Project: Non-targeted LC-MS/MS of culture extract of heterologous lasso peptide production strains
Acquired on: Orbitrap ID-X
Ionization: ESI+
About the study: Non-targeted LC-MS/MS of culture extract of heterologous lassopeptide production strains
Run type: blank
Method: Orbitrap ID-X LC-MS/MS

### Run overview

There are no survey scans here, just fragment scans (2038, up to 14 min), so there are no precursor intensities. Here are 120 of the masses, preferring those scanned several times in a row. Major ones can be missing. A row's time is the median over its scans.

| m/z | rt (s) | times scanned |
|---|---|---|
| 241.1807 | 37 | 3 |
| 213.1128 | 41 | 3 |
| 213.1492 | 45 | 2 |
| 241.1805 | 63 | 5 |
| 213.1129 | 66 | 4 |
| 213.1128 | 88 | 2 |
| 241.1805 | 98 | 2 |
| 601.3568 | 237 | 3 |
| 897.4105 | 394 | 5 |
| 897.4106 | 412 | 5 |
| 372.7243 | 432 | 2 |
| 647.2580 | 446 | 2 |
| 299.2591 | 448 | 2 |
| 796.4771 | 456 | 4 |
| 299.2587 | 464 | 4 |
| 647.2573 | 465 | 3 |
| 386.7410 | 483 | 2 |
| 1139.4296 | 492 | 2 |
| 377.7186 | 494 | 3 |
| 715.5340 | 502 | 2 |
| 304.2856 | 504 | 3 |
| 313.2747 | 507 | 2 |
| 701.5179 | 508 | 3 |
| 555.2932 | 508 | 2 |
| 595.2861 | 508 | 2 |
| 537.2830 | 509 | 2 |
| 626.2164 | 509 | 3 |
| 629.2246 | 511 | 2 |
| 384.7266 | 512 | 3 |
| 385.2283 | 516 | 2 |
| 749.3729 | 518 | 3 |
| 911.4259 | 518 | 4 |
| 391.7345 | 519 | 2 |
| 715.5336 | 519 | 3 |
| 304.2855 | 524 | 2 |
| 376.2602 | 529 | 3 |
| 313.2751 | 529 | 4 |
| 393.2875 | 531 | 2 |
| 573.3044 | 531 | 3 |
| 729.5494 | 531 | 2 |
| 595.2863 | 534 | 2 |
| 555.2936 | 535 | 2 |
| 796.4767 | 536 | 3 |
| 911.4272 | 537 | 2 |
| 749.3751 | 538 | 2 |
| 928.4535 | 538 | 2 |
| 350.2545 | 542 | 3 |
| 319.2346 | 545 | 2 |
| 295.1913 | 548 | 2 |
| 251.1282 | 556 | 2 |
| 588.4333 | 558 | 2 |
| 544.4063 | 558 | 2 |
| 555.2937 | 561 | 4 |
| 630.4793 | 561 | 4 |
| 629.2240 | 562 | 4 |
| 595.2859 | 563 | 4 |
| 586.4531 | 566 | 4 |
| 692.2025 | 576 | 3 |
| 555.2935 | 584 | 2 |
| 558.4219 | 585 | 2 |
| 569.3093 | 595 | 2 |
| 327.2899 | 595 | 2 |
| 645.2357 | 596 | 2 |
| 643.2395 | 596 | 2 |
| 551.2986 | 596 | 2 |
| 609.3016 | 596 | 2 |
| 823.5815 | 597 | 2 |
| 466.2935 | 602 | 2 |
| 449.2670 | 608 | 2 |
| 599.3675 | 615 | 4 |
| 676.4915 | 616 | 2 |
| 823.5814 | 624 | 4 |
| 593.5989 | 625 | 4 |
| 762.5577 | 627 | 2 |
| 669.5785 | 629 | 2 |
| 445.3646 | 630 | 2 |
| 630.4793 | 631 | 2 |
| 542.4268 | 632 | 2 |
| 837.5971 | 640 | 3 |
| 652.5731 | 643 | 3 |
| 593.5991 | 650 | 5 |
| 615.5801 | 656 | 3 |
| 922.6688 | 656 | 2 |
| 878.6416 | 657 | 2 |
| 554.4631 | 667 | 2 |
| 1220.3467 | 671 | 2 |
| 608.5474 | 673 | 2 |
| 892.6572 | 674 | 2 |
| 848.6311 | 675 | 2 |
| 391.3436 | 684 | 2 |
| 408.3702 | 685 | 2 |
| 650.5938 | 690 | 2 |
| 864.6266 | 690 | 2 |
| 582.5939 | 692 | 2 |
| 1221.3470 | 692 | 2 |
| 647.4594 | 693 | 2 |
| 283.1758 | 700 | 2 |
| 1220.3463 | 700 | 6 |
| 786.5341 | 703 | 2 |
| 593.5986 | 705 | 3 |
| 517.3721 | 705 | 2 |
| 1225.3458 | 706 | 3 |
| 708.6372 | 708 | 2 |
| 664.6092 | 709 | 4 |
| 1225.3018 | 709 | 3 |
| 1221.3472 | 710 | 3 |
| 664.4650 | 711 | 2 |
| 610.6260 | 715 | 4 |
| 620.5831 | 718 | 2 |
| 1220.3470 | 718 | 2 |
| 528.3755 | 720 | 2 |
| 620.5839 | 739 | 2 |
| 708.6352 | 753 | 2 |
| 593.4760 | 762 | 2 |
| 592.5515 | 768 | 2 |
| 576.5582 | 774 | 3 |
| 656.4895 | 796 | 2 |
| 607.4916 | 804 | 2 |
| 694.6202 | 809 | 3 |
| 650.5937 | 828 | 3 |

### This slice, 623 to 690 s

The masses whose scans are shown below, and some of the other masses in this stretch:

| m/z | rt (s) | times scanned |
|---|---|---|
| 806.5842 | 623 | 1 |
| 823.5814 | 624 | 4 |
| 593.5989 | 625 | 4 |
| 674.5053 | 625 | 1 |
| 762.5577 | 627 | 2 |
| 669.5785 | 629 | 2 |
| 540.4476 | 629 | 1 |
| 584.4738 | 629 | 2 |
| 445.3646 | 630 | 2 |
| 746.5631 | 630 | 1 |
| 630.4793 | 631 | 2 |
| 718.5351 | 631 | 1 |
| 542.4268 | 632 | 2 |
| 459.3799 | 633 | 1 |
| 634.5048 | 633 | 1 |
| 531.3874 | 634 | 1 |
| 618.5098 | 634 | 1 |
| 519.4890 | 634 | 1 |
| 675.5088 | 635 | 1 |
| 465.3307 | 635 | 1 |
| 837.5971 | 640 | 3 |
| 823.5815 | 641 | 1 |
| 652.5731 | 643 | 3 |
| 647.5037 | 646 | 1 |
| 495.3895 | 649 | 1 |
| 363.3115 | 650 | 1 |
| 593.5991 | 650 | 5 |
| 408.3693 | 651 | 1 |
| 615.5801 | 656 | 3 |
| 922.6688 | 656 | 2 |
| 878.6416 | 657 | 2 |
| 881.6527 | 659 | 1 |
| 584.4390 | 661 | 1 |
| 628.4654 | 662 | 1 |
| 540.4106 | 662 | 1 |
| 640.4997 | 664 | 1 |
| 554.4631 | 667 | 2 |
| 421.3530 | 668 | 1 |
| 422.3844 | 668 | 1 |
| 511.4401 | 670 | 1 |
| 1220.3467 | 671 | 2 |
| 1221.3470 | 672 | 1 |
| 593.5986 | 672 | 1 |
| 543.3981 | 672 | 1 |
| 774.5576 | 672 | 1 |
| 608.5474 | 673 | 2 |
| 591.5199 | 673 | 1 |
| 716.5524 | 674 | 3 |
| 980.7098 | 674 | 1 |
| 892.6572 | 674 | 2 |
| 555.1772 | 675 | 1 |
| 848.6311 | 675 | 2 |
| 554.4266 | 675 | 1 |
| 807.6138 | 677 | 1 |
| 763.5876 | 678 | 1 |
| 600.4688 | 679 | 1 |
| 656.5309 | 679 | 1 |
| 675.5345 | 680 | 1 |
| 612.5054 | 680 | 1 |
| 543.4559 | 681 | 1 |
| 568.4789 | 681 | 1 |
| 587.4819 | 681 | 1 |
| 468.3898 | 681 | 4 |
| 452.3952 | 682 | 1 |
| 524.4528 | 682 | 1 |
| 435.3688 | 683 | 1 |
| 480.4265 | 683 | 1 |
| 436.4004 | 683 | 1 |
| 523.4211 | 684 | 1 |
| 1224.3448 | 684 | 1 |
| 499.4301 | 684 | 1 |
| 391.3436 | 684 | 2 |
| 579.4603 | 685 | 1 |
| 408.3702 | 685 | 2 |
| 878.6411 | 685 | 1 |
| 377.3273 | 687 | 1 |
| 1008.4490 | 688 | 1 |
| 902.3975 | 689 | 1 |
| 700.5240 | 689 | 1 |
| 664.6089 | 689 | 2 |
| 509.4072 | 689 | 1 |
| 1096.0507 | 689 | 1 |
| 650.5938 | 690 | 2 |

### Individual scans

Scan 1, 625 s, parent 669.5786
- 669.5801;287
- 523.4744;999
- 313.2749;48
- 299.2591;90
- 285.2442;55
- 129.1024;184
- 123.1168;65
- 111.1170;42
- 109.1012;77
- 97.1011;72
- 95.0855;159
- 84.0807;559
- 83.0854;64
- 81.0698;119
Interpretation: Ranked ion formulas (unconfirmed): C39H77N2O6+, score 0.81. If C39H77N2O6+: fragment formulas: 313.2749 C19H37O3+, 299.2591 C18H35O3+, 129.1024 C6H13N2O+, 123.1168 C9H15+, 111.1170 C8H15+, 109.1012 C8H13+, 97.1011 C7H13+, 95.0855 C7H11+, 84.0807 C5H10N+, 83.0854 C6H11+, 81.0698 C6H9+.

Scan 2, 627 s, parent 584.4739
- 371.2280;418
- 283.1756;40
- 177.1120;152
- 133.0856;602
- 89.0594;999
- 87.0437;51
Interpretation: [M+NH4]+ of C30H62O9; a weak lead is CCCCCCCCCCCCCCOCCOCCOCCOCCOCCOCCOCCOCCO or something close to it. Confidence 0.60.
Annotated peaks:
- 87.0437 = C4H7O2+
- 89.0594 = C4H9O2+
- 283.1756 = C12H27O7+
- 371.2280 = C16H35O9+

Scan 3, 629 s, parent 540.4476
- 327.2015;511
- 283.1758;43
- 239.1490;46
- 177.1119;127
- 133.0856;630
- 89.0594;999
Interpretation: [M+NH4]+ of C28H58O8; a weak lead is CCCCCCCCCCCCCCOCCOCCOCCOCCOCCOCCOCCO or something close to it. Confidence 0.61. Class: Organooxygen compounds.
Annotated peaks:
- 239.1490 = C10H23O6+
- 283.1758 = C12H27O7+
- 327.2015 = C14H31O8+

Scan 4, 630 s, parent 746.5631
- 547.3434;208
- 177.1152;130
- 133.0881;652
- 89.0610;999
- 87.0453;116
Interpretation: Ion formula probably C37H80NO13+.

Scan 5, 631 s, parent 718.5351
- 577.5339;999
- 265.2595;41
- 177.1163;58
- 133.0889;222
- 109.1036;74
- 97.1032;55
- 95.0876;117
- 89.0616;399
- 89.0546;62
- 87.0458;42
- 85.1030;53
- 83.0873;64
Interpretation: Ion formula probably C35H76NO13+. This scan alone may not settle the call. Some main peaks are unassigned, so the spectrum may be mixed.

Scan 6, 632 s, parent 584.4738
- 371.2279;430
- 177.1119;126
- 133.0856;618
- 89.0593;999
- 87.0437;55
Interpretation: [M+NH4]+ of C30H62O9; a weak lead is CCCCCCCCCCCCCCOCCOCCOCCOCCOCCOCCOCCOCCO or something close to it. Confidence 0.60. Class: Organooxygen compounds.
Annotated peaks:
- 87.0437 = C4H7O2+
- 89.0593 = C4H9O2+
- 371.2279 = C16H35O9+

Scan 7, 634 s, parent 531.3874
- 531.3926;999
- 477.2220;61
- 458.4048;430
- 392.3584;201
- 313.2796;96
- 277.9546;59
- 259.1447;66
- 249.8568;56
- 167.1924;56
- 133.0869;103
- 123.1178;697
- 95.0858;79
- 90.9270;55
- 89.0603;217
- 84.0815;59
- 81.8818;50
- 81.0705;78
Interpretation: Small ions: 95.0858 C7H11+, 89.0603 C4H9O2+, 84.0815 C5H10N+, 81.0705 C6H9+. Commonly read as 89.0603 (polyethylene glycol unit), though other structures fit.

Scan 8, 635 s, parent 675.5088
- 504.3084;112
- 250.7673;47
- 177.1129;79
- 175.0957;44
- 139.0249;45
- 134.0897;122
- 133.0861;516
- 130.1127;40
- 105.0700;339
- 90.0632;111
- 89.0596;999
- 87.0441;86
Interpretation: [M+NH4]+ of C33H68O12; a weak lead is PPG (11), CC(O)COC(C)COC(C)COC(C)COC(C)COC(C)COC(C)COC(C)COC(C)COC(C)COC(C)CO or something close to it. The selected precursor is its M+1 isotope peak. Confidence 0.68.

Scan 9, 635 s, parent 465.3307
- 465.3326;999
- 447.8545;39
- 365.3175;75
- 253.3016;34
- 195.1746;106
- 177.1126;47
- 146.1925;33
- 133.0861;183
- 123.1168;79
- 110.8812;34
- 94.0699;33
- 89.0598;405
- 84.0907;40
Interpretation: Ion formula probably C24H46N2NaO5+. Another ion of the same compound would help confirm this. Confidence 0.74.
Annotated peaks:
- 123.1168 = C9H15+
- 195.1746 = C13H23O+
- 365.3175 = C22H41N2O2+
- 465.3326 = C24H46N2NaO5+ precursor

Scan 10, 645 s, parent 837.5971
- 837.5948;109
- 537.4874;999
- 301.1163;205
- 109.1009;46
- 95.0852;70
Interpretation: Likely formula C43H85N2O11P ([M+H]+, ion C43H86N2O11P+). Confidence 0.80. Class: Glycerophospholipids.
Annotated peaks:
- 95.0852 = C7H11+
- 109.1009 = C8H13+
- 301.1163 = C9H22N2O7P+
- 537.4874 = C34H65O4+
- 837.5948 = C43H86N2O11P+ precursor
Candidates for C43H85N2O11P [M+H]+, with the chance of each:
- CCCCCCCCCCCCCCCC(=O)OC(COC(=O)CCCCCCCCCCCCCC)COP(=O)(O)OCC(O)COC(=O)C(N)CCCCN (0.17)
- CCCCCCCCCCCCCCCC(=O)OCC(COP(=O)(O)OCC(O)COC(=O)C(N)CCCCN)OC(=O)CCCCCCCCCCCCCC (in silico) (0.06)
- something else (0.77)

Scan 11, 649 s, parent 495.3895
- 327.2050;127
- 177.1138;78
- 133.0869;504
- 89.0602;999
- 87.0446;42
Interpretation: Likely formula C26H54O8 ([M+H]+, ion C26H55O8+). Confidence 0.92. Class: Organooxygen compounds. This scan alone may not settle the call.
Annotated peaks:
- 87.0446 = C4H7O2+
- 89.0602 = C4H9O2+
Candidates for C26H54O8 [M+H]+, with the chance of each:
- Dodecylheptaglycol, CCCCCCCCCCCCOCCOCCOCCOCCOCCOCCOCCO (0.44)
- something else (0.56)

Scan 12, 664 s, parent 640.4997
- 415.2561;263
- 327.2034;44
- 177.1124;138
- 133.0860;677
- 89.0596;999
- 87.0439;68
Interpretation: Likely formula C33H66O10 ([M+NH4]+, ion C33H70NO10+). Confidence 0.79.
Annotated peaks:
- 87.0439 = C4H7O2+
- 89.0596 = C4H9O2+
- 415.2561 = C18H39O10+

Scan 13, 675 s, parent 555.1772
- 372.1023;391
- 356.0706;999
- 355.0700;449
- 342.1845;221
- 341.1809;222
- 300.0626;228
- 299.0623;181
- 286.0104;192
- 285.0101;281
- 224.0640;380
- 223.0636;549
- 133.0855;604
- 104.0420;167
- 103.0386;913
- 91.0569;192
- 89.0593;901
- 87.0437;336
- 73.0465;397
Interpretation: Small ions: 103.0386 C4H7O3+, 89.0593 C4H9O2+, 87.0437 C4H7O2+. Commonly read as 89.0593 (polyethylene glycol unit), though other structures fit.

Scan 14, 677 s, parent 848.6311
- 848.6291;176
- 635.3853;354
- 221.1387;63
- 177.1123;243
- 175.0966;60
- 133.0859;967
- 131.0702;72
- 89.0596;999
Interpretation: Ion formula probably C42H90NO15+. Confidence 0.58.
Annotated peaks:
- 89.0596 = C4H9O2+
- 131.0702 = C6H11O3+
- 175.0966 = C8H15O4+
- 221.1387 = C10H21O5+
- 635.3853 = C28H59O15+
- 848.6291 = C42H90NO15+ precursor
Candidates for C42H86O15 [M+NH4]+, with the chance of each:
- CCCCCCCCCCCCCCOCCOCCOCCOCCOCCOCCOCCOCCOCCOCCOCCOCCOCCOCCO (0.46)
- something else (0.54)

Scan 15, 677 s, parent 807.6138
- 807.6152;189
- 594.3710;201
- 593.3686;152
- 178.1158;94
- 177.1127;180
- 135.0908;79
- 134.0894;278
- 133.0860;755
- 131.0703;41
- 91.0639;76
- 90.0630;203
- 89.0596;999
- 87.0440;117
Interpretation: Small ions: 89.0596 C4H9O2+, 87.0440 C4H7O2+. Commonly read as 89.0596 (polyethylene glycol unit), though other structures fit.

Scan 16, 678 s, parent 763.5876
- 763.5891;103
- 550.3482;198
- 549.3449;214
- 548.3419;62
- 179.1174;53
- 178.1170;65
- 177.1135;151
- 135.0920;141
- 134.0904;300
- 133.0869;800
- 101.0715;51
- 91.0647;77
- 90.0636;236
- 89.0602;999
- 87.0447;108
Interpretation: Small ions: 101.0715 C4H9N2O+, 89.0602 C4H9O2+, 87.0447 C4H7O2+. Commonly read as 89.0602 (polyethylene glycol unit), though other structures fit.

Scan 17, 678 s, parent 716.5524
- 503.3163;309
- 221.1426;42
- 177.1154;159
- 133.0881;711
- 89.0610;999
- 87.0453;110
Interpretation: Ion formula probably C36H78NO12+. This scan alone may not settle the call.

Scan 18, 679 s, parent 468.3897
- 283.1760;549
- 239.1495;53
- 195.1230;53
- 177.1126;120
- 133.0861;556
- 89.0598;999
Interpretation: Likely formula C24H50O7 ([M+NH4]+, ion C24H54NO7+). Confidence 0.84. Class: Organooxygen compounds.
Annotated peaks:
- 195.1230 = C8H19O5+
- 239.1495 = C10H23O6+
- 283.1760 = C12H27O7+
Candidates for C24H50O7 [M+NH4]+, with the chance of each:
- Hexaethylene glycol monododecyl ether, CCCCCCCCCCCCOCCOCCOCCOCCOCCOCCO (0.38)
- CCCCCCCCCCC(C)OCCOCCOCCOCCOCCOCCO (in silico) (0.05)
- something else (0.57)

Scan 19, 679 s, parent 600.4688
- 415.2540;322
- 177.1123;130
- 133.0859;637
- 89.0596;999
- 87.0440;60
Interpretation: Likely Polidocanol, CCCCCCCCCCCCOCCOCCOCCOCCOCCOCCOCCOCCOCCO or a close isomer (C30H62O10, [M+NH4]+). Confidence 0.86.
Annotated peaks:
- 87.0440 = C4H7O2+
- 89.0596 = C4H9O2+
- 415.2540 = C18H39O10+

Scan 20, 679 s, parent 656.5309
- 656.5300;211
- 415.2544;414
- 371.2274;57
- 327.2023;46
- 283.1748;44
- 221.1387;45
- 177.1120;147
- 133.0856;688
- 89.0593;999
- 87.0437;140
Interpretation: Likely formula C34H70O10 ([M+NH4]+, ion C34H74NO10+). Confidence 0.81.
Annotated peaks:
- 87.0437 = C4H7O2+
- 283.1748 = C12H27O7+
- 327.2023 = C14H31O8+
- 371.2274 = C16H35O9+
- 415.2544 = C18H39O10+
- 656.5300 = C34H74NO10+ precursor
Candidates for C34H70O10 [M+NH4]+, with the chance of each:
- CCCCCCCCCCCCCCCCOCCOCCOCCOCCOCCOCCOCCOCCOCCO (0.36)
- something else (0.64)

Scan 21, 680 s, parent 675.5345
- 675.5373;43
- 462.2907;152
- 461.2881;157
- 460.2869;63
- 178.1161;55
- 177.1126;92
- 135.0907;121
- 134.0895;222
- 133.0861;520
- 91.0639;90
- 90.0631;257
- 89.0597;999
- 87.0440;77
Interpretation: Small ions: 89.0597 C4H9O2+, 87.0440 C4H7O2+. Commonly read as 89.0597 (polyethylene glycol unit), though other structures fit.

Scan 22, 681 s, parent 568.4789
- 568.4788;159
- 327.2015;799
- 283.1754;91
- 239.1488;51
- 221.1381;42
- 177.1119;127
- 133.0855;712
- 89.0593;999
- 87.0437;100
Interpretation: Likely formula C30H62O8 ([M+NH4]+, ion C30H66NO8+). Confidence 0.88.
Annotated peaks:
- 87.0437 = C4H7O2+
- 239.1488 = C10H23O6+
- 283.1754 = C12H27O7+
- 327.2015 = C14H31O8+
- 568.4788 = C30H66NO8+ precursor
Candidates for C30H62O8 [M+NH4]+, with the chance of each:
- CCCCCCCCCCCCCCCCOCCOCCOCCOCCOCCOCCOCCO (0.43)
- CCCCCCCCC(CCCCCC)COCCOCCOCCOCCOCCOCCOCCO (0.04)
- something else (0.53)

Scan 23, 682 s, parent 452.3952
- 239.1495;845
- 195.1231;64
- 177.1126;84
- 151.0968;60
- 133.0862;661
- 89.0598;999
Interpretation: Likely CCCCCCCCCCCCCCOCCOCCOCCOCCOCCO or a close isomer (C24H50O6, [M+NH4]+). Confidence 0.75. Class: Organooxygen compounds.
Annotated peaks:
- 151.0968 = C6H15O4+
- 195.1231 = C8H19O5+
- 239.1495 = C10H23O6+

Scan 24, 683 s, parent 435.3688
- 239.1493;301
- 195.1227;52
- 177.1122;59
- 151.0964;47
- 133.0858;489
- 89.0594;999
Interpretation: [M+H]+ of C24H50O6; a weak lead is CCCCCCCCCCCCCCOCCOCCOCCOCCOCCO or something close to it. Confidence 0.53. Class: Organooxygen compounds.
Annotated peaks:
- 151.0964 = C6H15O4+
- 195.1227 = C8H19O5+
- 239.1493 = C10H23O6+

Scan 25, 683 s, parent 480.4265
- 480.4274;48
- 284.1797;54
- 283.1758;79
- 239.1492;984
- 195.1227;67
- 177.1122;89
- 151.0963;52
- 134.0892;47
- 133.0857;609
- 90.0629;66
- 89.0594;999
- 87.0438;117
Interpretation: [M+NH4]+ of C26H54O6; a weak lead is 2-[2-[2-[2-(2-hexadecoxyethoxy)ethoxy]ethoxy]ethoxy]ethanol, CCCCCCCCCCCCCCCCOCCOCCOCCOCCOCCO or something close to it. Confidence 0.55. Class: Organooxygen compounds.
Annotated peaks:
- 87.0438 = C4H7O2+
- 151.0963 = C6H15O4+
- 195.1227 = C8H19O5+
- 239.1492 = C10H23O6+
- 480.4274 = C26H58NO6+ precursor

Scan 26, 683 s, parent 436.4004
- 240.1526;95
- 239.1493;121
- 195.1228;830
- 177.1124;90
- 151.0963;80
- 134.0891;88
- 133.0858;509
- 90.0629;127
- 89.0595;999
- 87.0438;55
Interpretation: [M+NH4]+ of C24H50O5; a weak lead is 2-[2-[2-(2-hexadecoxyethoxy)ethoxy]ethoxy]ethanol, CCCCCCCCCCCCCCCCOCCOCCOCCOCCO or something close to it. Confidence 0.69. Class: Organooxygen compounds.
Annotated peaks:
- 87.0438 = C4H7O2+
- 151.0963 = C6H15O4+
- 195.1228 = C8H19O5+

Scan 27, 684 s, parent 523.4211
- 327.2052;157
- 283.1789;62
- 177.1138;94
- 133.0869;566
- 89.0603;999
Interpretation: Likely formula C28H58O8 ([M+H]+, ion C28H59O8+). This scan alone may not settle the call. Confidence 0.92.
Candidates for C28H58O8 [M+H]+, with the chance of each:
- CCCCCCCCCCCCCCOCCOCCOCCOCCOCCOCCOCCO (0.43)
- something else (0.57)

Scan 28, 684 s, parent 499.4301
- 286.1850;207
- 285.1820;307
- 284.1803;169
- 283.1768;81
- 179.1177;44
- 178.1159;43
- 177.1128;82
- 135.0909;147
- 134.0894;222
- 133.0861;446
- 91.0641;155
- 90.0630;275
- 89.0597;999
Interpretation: Ion formula probably C25H59N2O7+. Another ion of the same compound would help confirm this.

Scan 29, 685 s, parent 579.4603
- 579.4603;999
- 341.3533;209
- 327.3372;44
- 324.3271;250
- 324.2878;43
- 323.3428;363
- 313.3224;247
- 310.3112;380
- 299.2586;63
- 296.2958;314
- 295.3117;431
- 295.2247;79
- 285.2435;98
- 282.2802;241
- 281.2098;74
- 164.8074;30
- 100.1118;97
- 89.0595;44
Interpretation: Small ions: 100.1118 C6H14N+, 89.0595 C4H9O2+.

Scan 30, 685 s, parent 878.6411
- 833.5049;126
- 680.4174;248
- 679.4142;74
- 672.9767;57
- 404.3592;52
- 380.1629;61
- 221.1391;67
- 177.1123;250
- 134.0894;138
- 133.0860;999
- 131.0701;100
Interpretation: Likely formula C43H88O16 ([M+NH4]+, ion C43H92NO16+). Confidence 0.75.
Annotated peaks:
- 131.0701 = C6H11O3+
- 221.1391 = C10H21O5+
- 679.4142 = C30H63O16+
Candidates for C43H88O16 [M+NH4]+, with the chance of each:
- CCCCCCCCCCCCCOCCOCCOCCOCCOCCOCCOCCOCCOCCOCCOCCOCCOCCOCCOCCO (0.45)
- CC(C)CCCCCCCCCCOCCOCCOCCOCCOCCOCCOCCOCCOCCOCCOCCOCCOCCOCCOCCO (0.03)
- something else (0.52)

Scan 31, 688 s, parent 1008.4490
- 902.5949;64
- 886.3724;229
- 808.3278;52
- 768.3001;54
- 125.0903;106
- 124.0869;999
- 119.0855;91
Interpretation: Small ions: 124.0869 C6H10N3+, 119.0855 C9H11+.

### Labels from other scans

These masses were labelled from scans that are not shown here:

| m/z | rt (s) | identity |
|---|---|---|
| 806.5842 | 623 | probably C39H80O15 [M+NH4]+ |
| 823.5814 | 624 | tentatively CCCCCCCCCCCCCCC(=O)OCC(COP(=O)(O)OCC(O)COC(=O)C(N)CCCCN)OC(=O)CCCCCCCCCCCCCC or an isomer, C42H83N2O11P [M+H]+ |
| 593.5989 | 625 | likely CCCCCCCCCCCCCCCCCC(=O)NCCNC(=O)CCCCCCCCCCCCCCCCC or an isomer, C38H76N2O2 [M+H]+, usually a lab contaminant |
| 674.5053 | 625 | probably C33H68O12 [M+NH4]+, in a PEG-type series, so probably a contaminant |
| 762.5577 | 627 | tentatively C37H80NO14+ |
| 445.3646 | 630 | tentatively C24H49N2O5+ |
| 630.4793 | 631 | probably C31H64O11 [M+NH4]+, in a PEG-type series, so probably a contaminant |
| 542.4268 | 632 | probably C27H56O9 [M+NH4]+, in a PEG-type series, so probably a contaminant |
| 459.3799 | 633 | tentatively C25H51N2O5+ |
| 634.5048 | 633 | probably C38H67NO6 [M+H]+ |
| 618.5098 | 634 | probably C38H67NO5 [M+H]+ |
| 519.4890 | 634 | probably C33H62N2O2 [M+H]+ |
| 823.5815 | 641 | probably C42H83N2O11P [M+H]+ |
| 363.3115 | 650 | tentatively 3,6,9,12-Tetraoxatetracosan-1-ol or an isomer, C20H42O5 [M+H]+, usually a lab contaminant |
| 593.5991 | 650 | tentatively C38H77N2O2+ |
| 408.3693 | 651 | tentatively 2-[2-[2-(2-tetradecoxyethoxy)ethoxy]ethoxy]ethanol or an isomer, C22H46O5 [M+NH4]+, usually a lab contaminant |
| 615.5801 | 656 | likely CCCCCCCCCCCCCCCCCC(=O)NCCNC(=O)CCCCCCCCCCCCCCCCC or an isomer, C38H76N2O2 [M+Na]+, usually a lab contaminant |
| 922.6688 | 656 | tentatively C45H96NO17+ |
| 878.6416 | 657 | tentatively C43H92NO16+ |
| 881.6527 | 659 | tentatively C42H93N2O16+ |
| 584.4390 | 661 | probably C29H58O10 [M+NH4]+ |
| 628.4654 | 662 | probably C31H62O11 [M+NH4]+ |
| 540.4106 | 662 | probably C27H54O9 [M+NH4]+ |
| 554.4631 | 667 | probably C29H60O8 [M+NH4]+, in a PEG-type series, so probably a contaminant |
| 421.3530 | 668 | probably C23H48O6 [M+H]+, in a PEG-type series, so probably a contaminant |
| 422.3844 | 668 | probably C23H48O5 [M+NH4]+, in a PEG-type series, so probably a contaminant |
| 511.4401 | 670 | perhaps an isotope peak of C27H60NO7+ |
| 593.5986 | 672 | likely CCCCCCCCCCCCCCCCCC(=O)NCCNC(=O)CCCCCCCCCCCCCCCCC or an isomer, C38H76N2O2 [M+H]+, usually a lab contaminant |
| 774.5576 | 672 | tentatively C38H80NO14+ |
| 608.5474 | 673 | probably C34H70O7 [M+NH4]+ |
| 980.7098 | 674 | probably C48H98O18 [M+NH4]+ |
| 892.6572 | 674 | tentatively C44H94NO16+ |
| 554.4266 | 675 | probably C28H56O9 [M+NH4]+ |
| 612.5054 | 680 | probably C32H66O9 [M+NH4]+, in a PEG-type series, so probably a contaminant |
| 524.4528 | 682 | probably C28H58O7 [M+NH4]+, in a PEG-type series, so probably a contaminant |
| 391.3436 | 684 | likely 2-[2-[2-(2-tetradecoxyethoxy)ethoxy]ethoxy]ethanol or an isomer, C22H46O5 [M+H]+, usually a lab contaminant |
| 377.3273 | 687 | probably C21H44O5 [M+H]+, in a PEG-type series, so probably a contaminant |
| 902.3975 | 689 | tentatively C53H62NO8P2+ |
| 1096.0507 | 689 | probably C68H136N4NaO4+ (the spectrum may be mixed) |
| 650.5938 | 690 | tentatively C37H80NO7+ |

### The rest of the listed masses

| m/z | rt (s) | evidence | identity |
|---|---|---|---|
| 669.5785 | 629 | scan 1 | no label |
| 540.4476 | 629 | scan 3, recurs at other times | tentatively CCCCCCCCCCCCCCOCCOCCOCCOCCOCCOCCOCCO or an isomer, C28H58O8 [M+NH4]+, usually a lab contaminant (perhaps background, or a peak's tail) |
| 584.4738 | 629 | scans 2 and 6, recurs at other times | tentatively CCCCCCCCCCCCCCOCCOCCOCCOCCOCCOCCOCCOCCO or an isomer, C30H62O9 [M+NH4]+, usually a lab contaminant (perhaps background, or a peak's tail) |
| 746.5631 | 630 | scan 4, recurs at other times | tentatively C37H80NO13+ (perhaps background, or a peak's tail) |
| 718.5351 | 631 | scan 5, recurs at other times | tentatively C35H76NO13+ (the spectrum may be mixed) (perhaps background, or a peak's tail) |
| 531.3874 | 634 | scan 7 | no label |
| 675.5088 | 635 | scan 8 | perhaps an isotope peak of C33H72NO12+ |
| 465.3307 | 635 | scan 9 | tentatively C24H46N2NaO5+ |
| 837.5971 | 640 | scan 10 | probably C43H85N2O11P [M+H]+ |
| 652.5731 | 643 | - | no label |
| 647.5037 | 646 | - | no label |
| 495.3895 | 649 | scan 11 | probably C26H54O8 [M+H]+, in a PEG-type series, so probably a contaminant |
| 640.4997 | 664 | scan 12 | probably C33H66O10 [M+NH4]+ |
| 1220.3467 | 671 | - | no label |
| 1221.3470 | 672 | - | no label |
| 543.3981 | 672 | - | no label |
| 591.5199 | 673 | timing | probably [M+H]+ of the molecule that gives 608.5474 (C34H70O7) |
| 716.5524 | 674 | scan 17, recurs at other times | tentatively C36H78NO12+ (perhaps background, or a peak's tail) |
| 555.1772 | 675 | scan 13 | no label |
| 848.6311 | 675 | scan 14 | tentatively C42H90NO15+ |
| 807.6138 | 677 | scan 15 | no label |
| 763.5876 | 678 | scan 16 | no label |
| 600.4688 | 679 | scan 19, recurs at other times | likely Polidocanol or an isomer, C30H62O10 [M+NH4]+, usually a lab contaminant (perhaps background, or a peak's tail) |
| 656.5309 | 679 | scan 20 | probably C34H70O10 [M+NH4]+, in a PEG-type series, so probably a contaminant |
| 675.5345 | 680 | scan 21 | no label |
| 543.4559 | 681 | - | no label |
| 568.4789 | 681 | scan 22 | probably C30H62O8 [M+NH4]+, in a PEG-type series, so probably a contaminant |
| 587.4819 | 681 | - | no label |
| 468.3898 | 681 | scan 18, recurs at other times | probably C24H50O7 [M+NH4]+ (perhaps background, or a peak's tail) |
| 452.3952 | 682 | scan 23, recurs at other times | likely CCCCCCCCCCCCCCOCCOCCOCCOCCOCCO or an isomer, C24H50O6 [M+NH4]+, usually a lab contaminant (perhaps background, or a peak's tail) |
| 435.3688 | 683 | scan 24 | tentatively CCCCCCCCCCCCCCOCCOCCOCCOCCOCCO or an isomer, C24H50O6 [M+H]+, usually a lab contaminant |
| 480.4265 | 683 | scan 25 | tentatively 2-[2-[2-[2-(2-hexadecoxyethoxy)ethoxy]ethoxy]ethoxy]ethanol or an isomer, C26H54O6 [M+NH4]+, usually a lab contaminant |
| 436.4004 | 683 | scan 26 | tentatively 2-[2-[2-(2-hexadecoxyethoxy)ethoxy]ethoxy]ethanol or an isomer, C24H50O5 [M+NH4]+, usually a lab contaminant |
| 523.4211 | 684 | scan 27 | probably C28H58O8 [M+H]+ |
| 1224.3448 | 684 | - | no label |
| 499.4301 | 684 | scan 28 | tentatively C25H59N2O7+ |
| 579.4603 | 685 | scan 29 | no label |
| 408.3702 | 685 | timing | probably [M+NH4]+ of the molecule that gives 391.3436 (C22H46O5), usually a lab contaminant |
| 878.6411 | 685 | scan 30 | probably C43H88O16 [M+NH4]+ |
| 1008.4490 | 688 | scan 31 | no label |
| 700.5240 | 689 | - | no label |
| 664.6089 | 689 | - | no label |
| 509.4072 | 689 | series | probably a PEG-type polymer or detergent, in a series 44.026 Da apart in neutral mass |

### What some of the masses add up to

- At 673 s, 2 masses probably come from one molecule, C34H70O7: 608.5474 [M+NH4]+ and 591.5199 [M+H]+.
- At 684 s, 2 masses probably come from one molecule, likely 2-[2-[2-(2-tetradecoxyethoxy)ethoxy]ethoxy]ethanol or an isomer (C22H46O5), usually a lab contaminant: 391.3436 [M+H]+ and 408.3702 [M+NH4]+.